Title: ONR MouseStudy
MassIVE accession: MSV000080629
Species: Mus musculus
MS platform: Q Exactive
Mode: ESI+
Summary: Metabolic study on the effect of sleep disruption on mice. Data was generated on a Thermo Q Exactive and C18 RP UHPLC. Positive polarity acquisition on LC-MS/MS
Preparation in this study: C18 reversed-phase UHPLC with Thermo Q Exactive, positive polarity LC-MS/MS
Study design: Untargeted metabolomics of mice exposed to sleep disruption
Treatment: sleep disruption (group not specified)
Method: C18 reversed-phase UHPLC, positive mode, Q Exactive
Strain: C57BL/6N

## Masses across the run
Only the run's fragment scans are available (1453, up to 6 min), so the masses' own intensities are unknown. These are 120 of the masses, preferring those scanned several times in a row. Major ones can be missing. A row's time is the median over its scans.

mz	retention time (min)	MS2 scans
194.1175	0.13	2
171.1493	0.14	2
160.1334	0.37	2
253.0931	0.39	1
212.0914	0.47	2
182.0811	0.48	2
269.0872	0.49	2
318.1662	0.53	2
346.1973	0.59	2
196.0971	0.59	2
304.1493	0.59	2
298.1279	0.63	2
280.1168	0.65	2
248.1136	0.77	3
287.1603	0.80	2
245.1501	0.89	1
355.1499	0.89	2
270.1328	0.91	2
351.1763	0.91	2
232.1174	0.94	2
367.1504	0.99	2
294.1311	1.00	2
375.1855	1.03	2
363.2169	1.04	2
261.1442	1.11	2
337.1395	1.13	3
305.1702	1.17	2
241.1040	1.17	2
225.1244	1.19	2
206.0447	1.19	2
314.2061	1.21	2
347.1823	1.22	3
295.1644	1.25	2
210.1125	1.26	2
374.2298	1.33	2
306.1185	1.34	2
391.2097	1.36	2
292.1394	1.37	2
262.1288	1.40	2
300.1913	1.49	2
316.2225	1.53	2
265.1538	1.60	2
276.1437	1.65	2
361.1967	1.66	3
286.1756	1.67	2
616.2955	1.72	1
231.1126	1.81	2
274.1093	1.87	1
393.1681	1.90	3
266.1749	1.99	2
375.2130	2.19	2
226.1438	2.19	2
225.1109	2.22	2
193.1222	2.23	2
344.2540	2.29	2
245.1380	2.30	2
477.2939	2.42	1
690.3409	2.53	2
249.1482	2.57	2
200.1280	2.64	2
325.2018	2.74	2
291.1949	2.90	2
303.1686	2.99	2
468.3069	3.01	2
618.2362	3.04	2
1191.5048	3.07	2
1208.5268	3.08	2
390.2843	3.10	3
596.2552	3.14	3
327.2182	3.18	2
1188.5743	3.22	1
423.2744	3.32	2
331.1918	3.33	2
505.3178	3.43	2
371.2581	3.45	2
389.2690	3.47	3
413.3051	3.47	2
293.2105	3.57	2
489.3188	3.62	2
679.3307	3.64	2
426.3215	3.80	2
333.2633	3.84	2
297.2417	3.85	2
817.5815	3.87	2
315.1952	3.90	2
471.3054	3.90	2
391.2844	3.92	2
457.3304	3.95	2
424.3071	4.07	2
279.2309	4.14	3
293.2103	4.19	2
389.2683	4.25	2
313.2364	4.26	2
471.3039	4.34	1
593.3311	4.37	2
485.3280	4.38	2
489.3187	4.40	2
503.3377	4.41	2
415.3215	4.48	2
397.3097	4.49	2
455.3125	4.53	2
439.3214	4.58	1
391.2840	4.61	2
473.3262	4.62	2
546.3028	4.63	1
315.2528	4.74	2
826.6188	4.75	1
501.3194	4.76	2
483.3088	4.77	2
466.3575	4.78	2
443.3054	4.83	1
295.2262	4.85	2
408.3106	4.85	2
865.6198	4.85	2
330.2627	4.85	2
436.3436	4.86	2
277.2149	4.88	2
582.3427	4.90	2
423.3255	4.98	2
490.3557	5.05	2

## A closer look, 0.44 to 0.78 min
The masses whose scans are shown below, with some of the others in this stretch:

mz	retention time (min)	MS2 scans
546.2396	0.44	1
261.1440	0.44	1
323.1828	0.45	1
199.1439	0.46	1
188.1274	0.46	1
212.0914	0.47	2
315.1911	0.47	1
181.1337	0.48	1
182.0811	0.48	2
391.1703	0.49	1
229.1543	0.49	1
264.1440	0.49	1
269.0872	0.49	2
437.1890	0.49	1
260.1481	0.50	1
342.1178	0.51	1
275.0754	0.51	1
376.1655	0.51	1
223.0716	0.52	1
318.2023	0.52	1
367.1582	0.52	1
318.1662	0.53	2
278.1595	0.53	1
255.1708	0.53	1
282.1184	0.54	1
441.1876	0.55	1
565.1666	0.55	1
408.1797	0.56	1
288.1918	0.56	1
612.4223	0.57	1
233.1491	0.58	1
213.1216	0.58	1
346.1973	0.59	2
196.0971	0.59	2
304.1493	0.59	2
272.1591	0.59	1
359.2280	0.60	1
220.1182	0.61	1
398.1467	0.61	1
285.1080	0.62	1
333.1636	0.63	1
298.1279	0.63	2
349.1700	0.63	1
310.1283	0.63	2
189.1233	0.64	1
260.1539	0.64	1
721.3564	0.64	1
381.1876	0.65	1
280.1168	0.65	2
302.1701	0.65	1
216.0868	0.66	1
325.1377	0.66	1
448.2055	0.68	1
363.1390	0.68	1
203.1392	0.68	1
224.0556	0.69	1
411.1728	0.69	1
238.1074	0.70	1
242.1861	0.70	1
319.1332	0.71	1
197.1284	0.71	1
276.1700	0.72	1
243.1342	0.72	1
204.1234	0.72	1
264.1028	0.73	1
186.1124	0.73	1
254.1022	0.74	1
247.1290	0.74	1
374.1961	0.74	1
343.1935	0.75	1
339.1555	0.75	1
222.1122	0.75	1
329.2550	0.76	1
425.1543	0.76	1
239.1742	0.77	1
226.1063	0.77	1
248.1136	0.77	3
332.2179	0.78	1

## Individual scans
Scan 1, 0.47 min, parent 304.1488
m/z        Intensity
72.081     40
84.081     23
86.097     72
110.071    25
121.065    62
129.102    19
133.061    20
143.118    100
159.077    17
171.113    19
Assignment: C12H22N3O6+; most likely C12H21N3O6 as [M+H]+. No structure assigned. Confidence 0.96.
Candidates for C12H21N3O6 [M+H]+, with the chance of each: Gly-Ile-Asp, CCC(C)C(NC(=O)CN)C(=O)NC(CC(=O)O)C(=O)O: 0.09; Gly-Leu-Asp, CC(C)CC(NC(=O)CN)C(=O)NC(CC(=O)O)C(=O)O: 0.04; something else: 0.87
Peak formulas, by exact mass: 171.113 = C8H15N2O2+; 159.077 = C6H11N2O3+; 143.118 = C7H15N2O+; 133.061 = C4H9N2O3+; 129.102 = C6H13N2O+; 121.065 = C8H9O+; 110.071 = C5H8N3+; 86.097 = C5H12N+; 84.081 = C5H10N+; 72.081 = C4H10N+

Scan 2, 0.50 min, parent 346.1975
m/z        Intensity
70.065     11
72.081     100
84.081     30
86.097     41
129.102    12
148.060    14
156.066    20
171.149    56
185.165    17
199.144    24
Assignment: Tentatively Val-Val-Glu, CC(C)C(N)C(=O)NC(C(=O)NC(CCC(=O)O)C(=O)O)C(C)C or a related isomer (C15H27N3O6, [M+H]+). Confidence 0.51.
Peak formulas, by exact mass: 199.144 = C10H19N2O2+; 185.165 = C10H21N2O+; 171.149 = C9H19N2O+; 156.066 = C7H10NO3+; 148.060 = C5H10NO4+; 129.102 = C6H13N2O+; 86.097 = C5H12N+; 84.081 = C5H10N+; 72.081 = C4H10N+; 70.065 = C4H8N+

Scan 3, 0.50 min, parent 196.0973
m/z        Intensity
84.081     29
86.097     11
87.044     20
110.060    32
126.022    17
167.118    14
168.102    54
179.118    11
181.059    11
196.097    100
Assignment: Ion formula C10H14NO3+; adduct and structure open. This scan alone may not settle the call. Confidence 0.95.
Peak formulas, by exact mass: 196.097 = C10H14NO3+ precursor; 168.102 = C9H14NO2+; 110.060 = C6H8NO+; 87.044 = C4H7O2+; 84.081 = C5H10N+

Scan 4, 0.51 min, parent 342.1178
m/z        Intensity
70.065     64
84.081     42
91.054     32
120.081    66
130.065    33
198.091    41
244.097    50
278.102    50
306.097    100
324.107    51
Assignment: C15H20NO8+; most likely C15H19NO8 as [M+H]+. No structure assigned. Confidence 0.96.
Candidates for C15H19NO8 [M+H]+, with the chance of each: O=C(O)C(Cc1ccccc1)NC(=O)C1OC(O)C(O)C(O)C1O (in silico): 0.15; O=CC(O)C(O)C(O)C(O)C(=O)NC(Cc1ccccc1)C(=O)O (in silico): 0.03; something else: 0.82
Peak formulas, by exact mass: 324.107 = C15H18NO7+; 306.097 = C15H16NO6+; 278.102 = C14H16NO5+; 244.097 = C14H14NO3+; 198.091 = C13H12NO+; 130.065 = C9H8N+; 120.081 = C8H10N+; 91.054 = C7H7+; 84.081 = C5H10N+; 70.065 = C4H8N+

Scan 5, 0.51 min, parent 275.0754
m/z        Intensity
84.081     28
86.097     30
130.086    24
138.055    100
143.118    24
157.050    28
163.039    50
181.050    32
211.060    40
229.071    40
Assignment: C10H12N4NaO4+; most likely C10H12N4O4 as [M+Na]+. No structure assigned. This scan alone may not settle the call. Confidence 0.83.
Candidates for C10H12N4O4 [M+Na]+, with the chance of each: Deoxyinosine, O=c1[nH]cnc2c1ncn2C1CC(O)C(CO)O1: 0.23; something else: 0.77
Peak formulas, by exact mass: 229.071 = C9H10N4NaO2+; 211.060 = C9H8N4NaO+; 138.055 = C7H8NO2+; 84.081 = C5H10N+

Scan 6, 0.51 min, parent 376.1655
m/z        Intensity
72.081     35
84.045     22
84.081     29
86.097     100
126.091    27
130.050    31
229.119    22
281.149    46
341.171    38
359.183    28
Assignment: Low-mass fragments fit 130.050 C5H8NO3+, 86.097 C5H12N+, 84.081 C5H10N+, 84.045 C4H6NO+, 72.081 C4H10N+. Commonly read as 86.097 (leucine or isoleucine immonium), 84.081 (lysine or pipecolate immonium), 84.045 (glutamate or glutamine fragment), though other structures fit.

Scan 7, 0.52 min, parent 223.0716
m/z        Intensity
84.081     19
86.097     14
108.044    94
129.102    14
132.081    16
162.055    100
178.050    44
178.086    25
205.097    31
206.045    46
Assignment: Ion formula C10H11N2O4+; adduct and structure open. Confidence 0.95.
Peak formulas, by exact mass: 206.045 = C10H8NO4+; 178.050 = C9H8NO3+; 162.055 = C9H8NO2+; 132.081 = C9H10N+; 108.044 = C6H6NO+

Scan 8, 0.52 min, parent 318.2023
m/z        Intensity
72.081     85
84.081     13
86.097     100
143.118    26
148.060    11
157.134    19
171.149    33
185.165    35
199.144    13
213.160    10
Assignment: C14H28N3O5+; most likely C14H27N3O5 as [M+H]+. No structure assigned. Confidence 0.98. Likely class: Polypeptides.
Peak formulas, by exact mass: 213.160 = C11H21N2O2+; 199.144 = C10H19N2O2+; 185.165 = C10H21N2O+; 171.149 = C9H19N2O+; 157.134 = C8H17N2O+; 148.060 = C5H10NO4+; 143.118 = C7H15N2O+; 86.097 = C5H12N+; 84.081 = C5H10N+; 72.081 = C4H10N+

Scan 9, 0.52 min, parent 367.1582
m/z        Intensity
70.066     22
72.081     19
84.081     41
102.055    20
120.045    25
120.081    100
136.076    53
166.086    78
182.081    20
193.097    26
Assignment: Ion formula probably C16H23N4O6+. This scan alone may not settle the call. Confidence 0.71.
Peak formulas, by exact mass: 193.097 = C10H13N2O2+; 182.081 = C9H12NO3+; 166.086 = C9H12NO2+; 136.076 = C8H10NO+; 120.081 = C8H10N+; 120.045 = C7H6NO+; 102.055 = C4H8NO2+; 84.081 = C5H10N+; 72.081 = C4H10N+; 70.066 = C4H8N+

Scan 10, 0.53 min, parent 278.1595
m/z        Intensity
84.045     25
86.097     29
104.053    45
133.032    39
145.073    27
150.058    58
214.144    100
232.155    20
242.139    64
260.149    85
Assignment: Ion formula probably C12H24NO6+. Confidence 0.54.
Peak formulas, by exact mass: 260.149 = C12H22NO5+; 242.139 = C12H20NO4+; 232.155 = C11H22NO4+; 214.144 = C11H20NO3+; 86.097 = C5H12N+; 84.045 = C4H6NO+

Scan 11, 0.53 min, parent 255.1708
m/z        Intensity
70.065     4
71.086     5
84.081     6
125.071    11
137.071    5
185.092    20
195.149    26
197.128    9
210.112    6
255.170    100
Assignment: Precursor loses C2H7N to 210.112, C2H4O2 to 195.149. Low-mass fragments fit 84.081 C5H10N+, 71.086 C5H11+, 70.065 C4H8N+. Commonly read as 84.081 (lysine or pipecolate immonium), 70.065 (proline immonium), though other structures fit. Candidate ion formulas, none certain: C13H23N2O3+, score 0.17.

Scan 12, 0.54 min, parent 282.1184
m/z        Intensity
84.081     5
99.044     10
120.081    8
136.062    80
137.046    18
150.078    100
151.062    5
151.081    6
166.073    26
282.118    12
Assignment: Ion formula C11H16N5O4+; adduct and structure open. Confidence 0.97. Likely class: Purine nucleosides.
Peak formulas, by exact mass: 282.118 = C11H16N5O4+ precursor; 166.073 = C6H8N5O+; 151.062 = C6H7N4O+; 150.078 = C6H8N5+; 137.046 = C5H5N4O+; 136.062 = C5H6N5+; 120.081 = C8H10N+; 99.044 = C5H7O2+; 84.081 = C5H10N+

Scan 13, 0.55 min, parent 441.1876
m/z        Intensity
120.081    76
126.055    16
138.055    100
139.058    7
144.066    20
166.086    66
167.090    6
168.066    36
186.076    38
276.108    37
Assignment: C20H29N2O9+; most likely C20H28N2O9 as [M+H]+. No structure assigned. Confidence 0.98.
Peak formulas, by exact mass: 276.108 = C11H18NO7+; 186.076 = C8H12NO4+; 168.066 = C8H10NO3+; 166.086 = C9H12NO2+; 144.066 = C6H10NO3+; 138.055 = C7H8NO2+; 126.055 = C6H8NO2+; 120.081 = C8H10N+

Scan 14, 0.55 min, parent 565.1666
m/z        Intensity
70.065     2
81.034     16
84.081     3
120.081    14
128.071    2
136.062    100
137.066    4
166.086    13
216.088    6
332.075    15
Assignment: C20H26N10O8P+; most likely C20H25N10O8P as [M+H]+. No structure assigned. Confidence 0.95. Likely class: Purine nucleotides.
Candidates for C20H25N10O8P [M+H]+, with the chance of each: dApdA, Nc1ncnc2c1ncn2C1CC(O)C(COP(=O)(O)OC2CC(n3cnc4c(N)ncnc43)OC2CO)O1: 0.26; Nc1ncnc2c1ncn2C1CC(O)C(COP(=O)(O)OCC2OC(n3cnc4c(N)ncnc43)CC2O)O1: 0.19; something else: 0.55
Peak formulas, by exact mass: 166.086 = C9H12NO2+; 136.062 = C5H6N5+; 120.081 = C8H10N+; 81.034 = C5H5O+

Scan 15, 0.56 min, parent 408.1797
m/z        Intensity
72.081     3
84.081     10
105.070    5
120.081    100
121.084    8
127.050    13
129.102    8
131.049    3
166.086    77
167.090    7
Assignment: C19H26N3O7+; most likely C19H25N3O7 as [M+H]+. No structure assigned. Confidence 0.76.
Peak formulas, by exact mass: 166.086 = C9H12NO2+; 129.102 = C6H13N2O+; 127.050 = C5H7N2O2+; 120.081 = C8H10N+; 105.070 = C8H9+; 84.081 = C5H10N+

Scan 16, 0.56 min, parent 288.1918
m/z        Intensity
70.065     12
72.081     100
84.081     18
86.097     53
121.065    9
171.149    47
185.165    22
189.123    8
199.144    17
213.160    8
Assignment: C13H26N3O4+; most likely C13H25N3O4 as [M+H]+. No structure assigned. Confidence 0.95.
Candidates for C13H25N3O4 [M+H]+, with the chance of each: Val-Val-Ala, CC(NC(=O)C(NC(=O)C(N)C(C)C)C(C)C)C(=O)O: 0.27; Val-Ala-Val, CC(NC(=O)C(N)C(C)C)C(=O)NC(C(=O)O)C(C)C: 0.07; something else: 0.66
Peak formulas, by exact mass: 213.160 = C11H21N2O2+; 199.144 = C10H19N2O2+; 189.123 = C8H17N2O3+; 185.165 = C10H21N2O+; 171.149 = C9H19N2O+; 121.065 = C8H9O+; 86.097 = C5H12N+; 84.081 = C5H10N+; 72.081 = C4H10N+; 70.065 = C4H8N+

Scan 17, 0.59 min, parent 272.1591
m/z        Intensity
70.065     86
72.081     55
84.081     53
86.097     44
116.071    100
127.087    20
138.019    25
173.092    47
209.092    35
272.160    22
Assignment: C12H22N3O4+; most likely C12H21N3O4 as [M+H]+. No structure assigned. Confidence 0.91.
Peak formulas, by exact mass: 272.160 = C12H22N3O4+ precursor; 209.092 = C10H13N2O3+; 173.092 = C7H13N2O3+; 138.019 = C6H4NO3+; 127.087 = C6H11N2O+; 116.071 = C5H10NO2+; 86.097 = C5H12N+; 84.081 = C5H10N+; 72.081 = C4H10N+; 70.065 = C4H8N+

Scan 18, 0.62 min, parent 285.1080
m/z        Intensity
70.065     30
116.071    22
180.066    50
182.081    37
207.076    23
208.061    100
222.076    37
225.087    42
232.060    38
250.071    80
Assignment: Ion formula C12H17N2O6+; adduct and structure open. Confidence 0.99.
Peak formulas, by exact mass: 250.071 = C12H12NO5+; 232.060 = C12H10NO4+; 225.087 = C10H13N2O4+; 222.076 = C11H12NO4+; 208.061 = C10H10NO4+; 207.076 = C10H11N2O3+; 182.081 = C9H12NO3+; 180.066 = C9H10NO3+; 116.071 = C5H10NO2+; 70.065 = C4H8N+

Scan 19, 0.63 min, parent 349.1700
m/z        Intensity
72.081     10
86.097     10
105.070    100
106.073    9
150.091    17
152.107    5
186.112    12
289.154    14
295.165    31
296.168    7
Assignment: Low-mass fragments fit 105.070 C8H9+, 86.097 C5H12N+, 72.081 C4H10N+.

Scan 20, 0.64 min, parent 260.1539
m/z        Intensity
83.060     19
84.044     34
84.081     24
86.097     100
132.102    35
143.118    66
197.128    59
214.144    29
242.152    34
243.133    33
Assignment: Low-mass fragments fit 86.097 C5H12N+, 84.081 C5H10N+, 84.044 C4H6NO+, 83.060 C4H7N2+. Commonly read as 86.097 (leucine or isoleucine immonium), 84.081 (lysine or pipecolate immonium), 84.044 (glutamate or glutamine fragment), though other structures fit.

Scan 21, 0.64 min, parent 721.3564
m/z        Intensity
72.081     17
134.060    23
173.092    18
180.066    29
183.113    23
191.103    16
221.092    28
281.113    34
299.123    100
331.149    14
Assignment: Low-mass fragments fit 72.081 C4H10N+.

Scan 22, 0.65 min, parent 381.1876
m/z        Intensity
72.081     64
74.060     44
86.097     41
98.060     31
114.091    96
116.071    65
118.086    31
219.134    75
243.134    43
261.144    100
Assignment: C15H29N2O9+; most likely C15H28N2O9 as [M+H]+. No structure assigned. Confidence 0.83.
Peak formulas, by exact mass: 261.144 = C11H21N2O5+; 243.134 = C11H19N2O4+; 219.134 = C9H19N2O4+; 118.086 = C5H12NO2+; 116.071 = C5H10NO2+; 114.091 = C6H12NO+; 98.060 = C5H8NO+; 86.097 = C5H12N+; 74.060 = C3H8NO+; 72.081 = C4H10N+

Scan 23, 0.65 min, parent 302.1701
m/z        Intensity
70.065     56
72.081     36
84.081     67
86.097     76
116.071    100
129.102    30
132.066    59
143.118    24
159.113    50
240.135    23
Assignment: C13H24N3O5+; most likely C13H23N3O5 as [M+H]+. No structure assigned. This scan alone may not settle the call. Confidence 0.85.
Candidates for C13H23N3O5 [M+H]+, with the chance of each: Ser-Pro-Val, CC(C)C(NC(=O)C1CCCN1C(=O)C(N)CO)C(=O)O: 0.07; Pro-Ser-Val, CC(C)C(NC(=O)C(CO)NC(=O)C1CCCN1)C(=O)O: 0.04; something else: 0.89
Peak formulas, by exact mass: 240.135 = C11H18N3O3+; 159.113 = C7H15N2O2+; 143.118 = C7H15N2O+; 132.066 = C5H10NO3+; 129.102 = C6H13N2O+; 116.071 = C5H10NO2+; 86.097 = C5H12N+; 84.081 = C5H10N+; 72.081 = C4H10N+; 70.065 = C4H8N+

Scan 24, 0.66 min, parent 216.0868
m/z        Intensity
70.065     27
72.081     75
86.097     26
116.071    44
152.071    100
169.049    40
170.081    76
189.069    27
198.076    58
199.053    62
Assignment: Ion formula C9H14NO5+; adduct and structure open. Confidence 1.00. Likely class: Carboxylic acids and derivatives.
Peak formulas, by exact mass: 198.076 = C9H12NO4+; 170.081 = C8H12NO3+; 169.049 = C8H9O4+; 152.071 = C8H10NO2+; 116.071 = C5H10NO2+; 86.097 = C5H12N+; 72.081 = C4H10N+; 70.065 = C4H8N+

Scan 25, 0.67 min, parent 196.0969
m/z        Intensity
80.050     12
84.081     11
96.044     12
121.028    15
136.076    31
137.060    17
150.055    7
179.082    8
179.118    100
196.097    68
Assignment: C10H14NO3+; most likely C10H13NO3 as [M+H]+. No structure assigned.

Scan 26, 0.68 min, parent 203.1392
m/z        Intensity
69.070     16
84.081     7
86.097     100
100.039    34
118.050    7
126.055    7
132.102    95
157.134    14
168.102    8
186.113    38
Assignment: C9H19N2O3+; most likely C9H18N2O3 as [M+H]+. No structure assigned. Confidence 0.74. Likely class: Carboxylic acids and derivatives.
Candidates for C9H18N2O3 [M+H]+, with the chance of each: 2-(3-aminopropanoylamino)-3-methylpentanoic acid, CCC(C)C(NC(=O)CCN)C(=O)O: 0.10; something else: 0.90
Peak formulas, by exact mass: 186.113 = C9H16NO3+; 168.102 = C9H14NO2+; 157.134 = C8H17N2O+; 132.102 = C6H14NO2+; 126.055 = C6H8NO2+; 118.050 = C4H8NO3+; 100.039 = C4H6NO2+; 86.097 = C5H12N+; 84.081 = C5H10N+; 69.070 = C5H9+

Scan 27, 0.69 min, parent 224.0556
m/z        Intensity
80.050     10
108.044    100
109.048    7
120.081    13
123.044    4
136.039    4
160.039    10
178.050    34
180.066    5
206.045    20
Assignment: C10H10NO5+; most likely C10H9NO5 as [M+H]+. No structure assigned. Confidence 0.74.
Candidates for C10H9NO5 [M+H]+, with the chance of each: O=Cc1ccc2n1C(CC(=O)O)C(=O)OC2 (in silico): 0.09; O=C1C=CC(=NC(CC(=O)O)C(=O)O)C=C1 (in silico): 0.04; something else: 0.87
Peak formulas, by exact mass: 206.045 = C10H8NO4+; 180.066 = C9H10NO3+; 178.050 = C9H8NO3+; 160.039 = C9H6NO2+; 108.044 = C6H6NO+; 80.050 = C5H6N+

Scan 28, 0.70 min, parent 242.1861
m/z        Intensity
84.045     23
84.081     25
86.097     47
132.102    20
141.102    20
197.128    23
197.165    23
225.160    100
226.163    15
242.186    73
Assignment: C12H24N3O2+; most likely C12H23N3O2 as [M+H]+. No structure assigned. Confidence 0.71.
Candidates for C12H23N3O2 [M+H]+, with the chance of each: 3-(4-aminobutyl)-6-(2-methylpropyl)piperazine-2,5-dione, CC(C)CC1NC(=O)C(CCCCN)NC1=O: 0.40; 3-(4-aminobutyl)-6-[(2S)-butan-2-yl]piperazine-2,5-dione, CCC(C)C1NC(=O)C(CCCCN)NC1=O (in silico): 0.10; something else: 0.50
Peak formulas, by exact mass: 242.186 = C12H24N3O2+ precursor; 225.160 = C12H21N2O2+; 197.165 = C11H21N2O+; 197.128 = C10H17N2O2+; 141.102 = C7H13N2O+; 132.102 = C6H14NO2+; 86.097 = C5H12N+; 84.081 = C5H10N+; 84.045 = C4H6NO+

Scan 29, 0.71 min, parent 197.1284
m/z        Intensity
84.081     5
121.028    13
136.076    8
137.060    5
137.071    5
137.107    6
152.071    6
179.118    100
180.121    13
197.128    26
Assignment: Ion formula C10H17N2O2+; adduct and structure open. Confidence 1.00.
Peak formulas, by exact mass: 197.128 = C10H17N2O2+ precursor; 179.118 = C10H15N2O+; 152.071 = C8H10NO2+; 137.107 = C8H13N2+; 137.071 = C7H9N2O+; 137.060 = C8H9O2+; 136.076 = C8H10NO+; 84.081 = C5H10N+

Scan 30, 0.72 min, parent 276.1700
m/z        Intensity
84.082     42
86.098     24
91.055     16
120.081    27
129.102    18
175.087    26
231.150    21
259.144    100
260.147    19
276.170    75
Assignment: Ion formula C15H22N3O2+; adduct and structure open. Confidence 1.00. Likely class: Carboxylic acids and derivatives.
Candidates for C15H21N3O2 [M+H]+, with the chance of each: 3-(4-aminobutyl)-6-benzylpiperazine-2,5-dione, NCCCCC1NC(=O)C(Cc2ccccc2)NC1=O: 0.41; something else: 0.59
Peak formulas, by exact mass: 276.170 = C15H22N3O2+ precursor; 259.144 = C15H19N2O2+; 231.150 = C14H19N2O+; 175.087 = C10H11N2O+; 129.102 = C6H13N2O+; 120.081 = C8H10N+; 91.055 = C7H7+

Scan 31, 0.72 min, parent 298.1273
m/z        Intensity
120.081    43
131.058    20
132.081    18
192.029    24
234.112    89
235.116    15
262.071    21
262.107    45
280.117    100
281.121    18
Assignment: C14H20NO6+; most likely C14H19NO6 as [M+H]+. No structure assigned. Confidence 0.94. Likely class: Carboxylic acids and derivatives.
Candidates for C14H19NO6 [M+H]+, with the chance of each: O=C(O)C(Cc1ccccc1)NCC1(O)OCC(O)C1O: 0.24; O=C(O)C(Cc1ccccc1)NCC(=O)C(O)C(O)CO: 0.19; something else: 0.57
Peak formulas, by exact mass: 280.117 = C14H18NO5+; 262.107 = C14H16NO4+; 234.112 = C13H16NO3+; 132.081 = C9H10N+; 120.081 = C8H10N+

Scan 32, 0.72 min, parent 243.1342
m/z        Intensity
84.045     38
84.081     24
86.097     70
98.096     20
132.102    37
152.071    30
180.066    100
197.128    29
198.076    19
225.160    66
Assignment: Ion formula C11H19N2O4+; adduct and structure open. Confidence 0.99.
Peak formulas, by exact mass: 198.076 = C9H12NO4+; 197.128 = C10H17N2O2+; 180.066 = C9H10NO3+; 152.071 = C8H10NO2+; 132.102 = C6H14NO2+; 98.096 = C6H12N+; 86.097 = C5H12N+; 84.081 = C5H10N+; 84.045 = C4H6NO+

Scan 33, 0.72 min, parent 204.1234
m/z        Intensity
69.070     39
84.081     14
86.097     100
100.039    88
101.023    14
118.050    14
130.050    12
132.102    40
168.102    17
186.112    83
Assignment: Ion formula C9H18NO4+; adduct and structure open. Confidence 1.00.
Peak formulas, by exact mass: 186.112 = C9H16NO3+; 168.102 = C9H14NO2+; 132.102 = C6H14NO2+; 130.050 = C5H8NO3+; 118.050 = C4H8NO3+; 101.023 = C4H5O3+; 100.039 = C4H6NO2+; 86.097 = C5H12N+; 84.081 = C5H10N+; 69.070 = C5H9+

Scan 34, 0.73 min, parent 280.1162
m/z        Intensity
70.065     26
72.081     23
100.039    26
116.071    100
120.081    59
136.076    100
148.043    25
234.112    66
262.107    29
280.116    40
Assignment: Elutes with scan 31, and together they fit one molecule, C14H19NO6, as [M+H]+ there and [M+H-H2O]+ here. That would make the ion C14H18NO5+.
Peak formulas, by exact mass: 280.116 = C14H18NO5+ precursor; 262.107 = C14H16NO4+; 234.112 = C13H16NO3+; 136.076 = C8H10NO+; 120.081 = C8H10N+; 116.071 = C5H10NO2+; 100.039 = C4H6NO2+; 72.081 = C4H10N+; 70.065 = C4H8N+

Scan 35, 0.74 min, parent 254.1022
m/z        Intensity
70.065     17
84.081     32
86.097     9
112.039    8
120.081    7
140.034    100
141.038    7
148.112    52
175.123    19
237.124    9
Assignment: C12H16NO5+; most likely C12H15NO5 as [M+H]+. No structure assigned. Confidence 0.94.
Peak formulas, by exact mass: 148.112 = C10H14N+; 140.034 = C6H6NO3+; 120.081 = C8H10N+; 112.039 = C5H6NO2+; 86.097 = C5H12N+; 84.081 = C5H10N+; 70.065 = C4H8N+

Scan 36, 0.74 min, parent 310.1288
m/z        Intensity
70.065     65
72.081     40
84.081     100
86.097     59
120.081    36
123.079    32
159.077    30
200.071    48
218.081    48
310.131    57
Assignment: Ion formula probably C15H20NO6+. This ion alone may not settle the call. Confidence 0.74.
Peak formulas, by exact mass: 310.131 = C15H20NO6+ precursor; 218.081 = C12H12NO3+; 200.071 = C12H10NO2+; 123.079 = C8H11O+; 120.081 = C8H10N+; 86.097 = C5H12N+; 84.081 = C5H10N+; 72.081 = C4H10N+; 70.065 = C4H8N+

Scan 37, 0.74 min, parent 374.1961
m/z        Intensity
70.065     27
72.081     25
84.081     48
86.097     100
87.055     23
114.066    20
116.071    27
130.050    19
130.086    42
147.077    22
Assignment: Low-mass fragments fit 130.050 C5H8NO3+, 116.071 C5H10NO2+, 87.055 C3H7N2O+, 86.097 C5H12N+, 84.081 C5H10N+, 72.081 C4H10N+, 70.065 C4H8N+. Commonly read as 86.097 (leucine or isoleucine immonium), 84.081 (lysine or pipecolate immonium), 70.065 (proline immonium), though other structures fit.

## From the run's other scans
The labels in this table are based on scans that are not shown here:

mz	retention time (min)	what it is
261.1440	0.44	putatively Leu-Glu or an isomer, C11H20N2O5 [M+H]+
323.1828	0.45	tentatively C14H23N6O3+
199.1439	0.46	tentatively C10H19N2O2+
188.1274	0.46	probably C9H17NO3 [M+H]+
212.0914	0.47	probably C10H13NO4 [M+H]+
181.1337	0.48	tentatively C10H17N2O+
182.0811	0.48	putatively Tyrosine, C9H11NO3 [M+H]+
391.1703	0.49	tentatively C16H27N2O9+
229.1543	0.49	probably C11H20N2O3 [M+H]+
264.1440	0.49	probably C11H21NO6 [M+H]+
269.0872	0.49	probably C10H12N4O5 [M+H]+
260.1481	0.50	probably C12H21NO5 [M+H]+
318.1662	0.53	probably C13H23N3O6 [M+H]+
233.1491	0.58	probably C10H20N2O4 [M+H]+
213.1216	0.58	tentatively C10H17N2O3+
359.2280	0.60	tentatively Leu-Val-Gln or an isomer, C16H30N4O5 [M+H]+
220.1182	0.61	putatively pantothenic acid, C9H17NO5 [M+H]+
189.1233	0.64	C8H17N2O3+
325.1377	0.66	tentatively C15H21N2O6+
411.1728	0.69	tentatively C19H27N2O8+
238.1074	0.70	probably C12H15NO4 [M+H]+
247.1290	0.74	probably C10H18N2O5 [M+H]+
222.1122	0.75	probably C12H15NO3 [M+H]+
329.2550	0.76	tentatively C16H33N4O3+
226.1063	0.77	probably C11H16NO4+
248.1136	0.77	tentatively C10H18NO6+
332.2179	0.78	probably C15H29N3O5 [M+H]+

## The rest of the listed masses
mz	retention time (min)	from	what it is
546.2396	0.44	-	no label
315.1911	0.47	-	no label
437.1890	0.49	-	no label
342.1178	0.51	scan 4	probably C15H19NO8 [M+H]+
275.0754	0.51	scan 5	probably C10H12N4O4 [M+Na]+
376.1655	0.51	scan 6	no label
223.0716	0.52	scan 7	C10H11N2O4+
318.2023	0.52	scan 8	probably C14H27N3O5 [M+H]+
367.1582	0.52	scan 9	tentatively C16H23N4O6+
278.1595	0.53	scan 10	tentatively C12H24NO6+
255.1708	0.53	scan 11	no label
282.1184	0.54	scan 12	C11H16N5O4+
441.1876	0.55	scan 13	probably C20H28N2O9 [M+H]+
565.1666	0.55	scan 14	probably C20H25N10O8P [M+H]+
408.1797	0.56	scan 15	probably C19H25N3O7 [M+H]+
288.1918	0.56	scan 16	probably C13H25N3O4 [M+H]+
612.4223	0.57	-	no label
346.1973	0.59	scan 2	tentatively Val-Val-Glu or an isomer, C15H27N3O6 [M+H]+
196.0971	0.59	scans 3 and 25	probably C10H13NO3 [M+H]+
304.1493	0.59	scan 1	probably C12H21N3O6 [M+H]+
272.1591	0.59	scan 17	probably C12H21N3O4 [M+H]+
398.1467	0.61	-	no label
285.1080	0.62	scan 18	C12H17N2O6+
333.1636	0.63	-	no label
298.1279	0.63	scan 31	probably C14H19NO6 [M+H]+
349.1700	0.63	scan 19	no label
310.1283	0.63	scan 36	tentatively C15H20NO6+
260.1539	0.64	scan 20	no label
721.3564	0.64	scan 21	no label
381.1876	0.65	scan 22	probably C15H28N2O9 [M+H]+
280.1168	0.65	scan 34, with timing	probably [M+H-H2O]+ of the molecule that gives 298.1279 (C14H19NO6)
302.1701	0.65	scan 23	probably C13H23N3O5 [M+H]+
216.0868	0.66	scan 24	C9H14NO5+
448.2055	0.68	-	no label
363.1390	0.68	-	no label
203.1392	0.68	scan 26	probably C9H18N2O3 [M+H]+
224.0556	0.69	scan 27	probably C10H9NO5 [M+H]+
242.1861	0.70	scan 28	probably C12H23N3O2 [M+H]+
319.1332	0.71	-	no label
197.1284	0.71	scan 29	C10H17N2O2+
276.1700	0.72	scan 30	C15H22N3O2+
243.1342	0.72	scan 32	C11H19N2O4+
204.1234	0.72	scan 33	C9H18NO4+
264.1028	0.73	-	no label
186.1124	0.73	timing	probably [M+H-NH3]+ of the molecule that gives 203.1392 (C9H18N2O3)
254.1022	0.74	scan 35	probably C12H15NO5 [M+H]+
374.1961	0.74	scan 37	no label
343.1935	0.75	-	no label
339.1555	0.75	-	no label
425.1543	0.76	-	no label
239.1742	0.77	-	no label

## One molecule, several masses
- At 0.63 min, 2 masses probably come from one molecule, C14H19NO6: 298.1279 [M+H]+ and 280.1168 [M+H-H2O]+.
- At 0.68 min, 2 masses probably come from one molecule, C9H18N2O3: 203.1392 [M+H]+ and 186.1124 [M+H-NH3]+.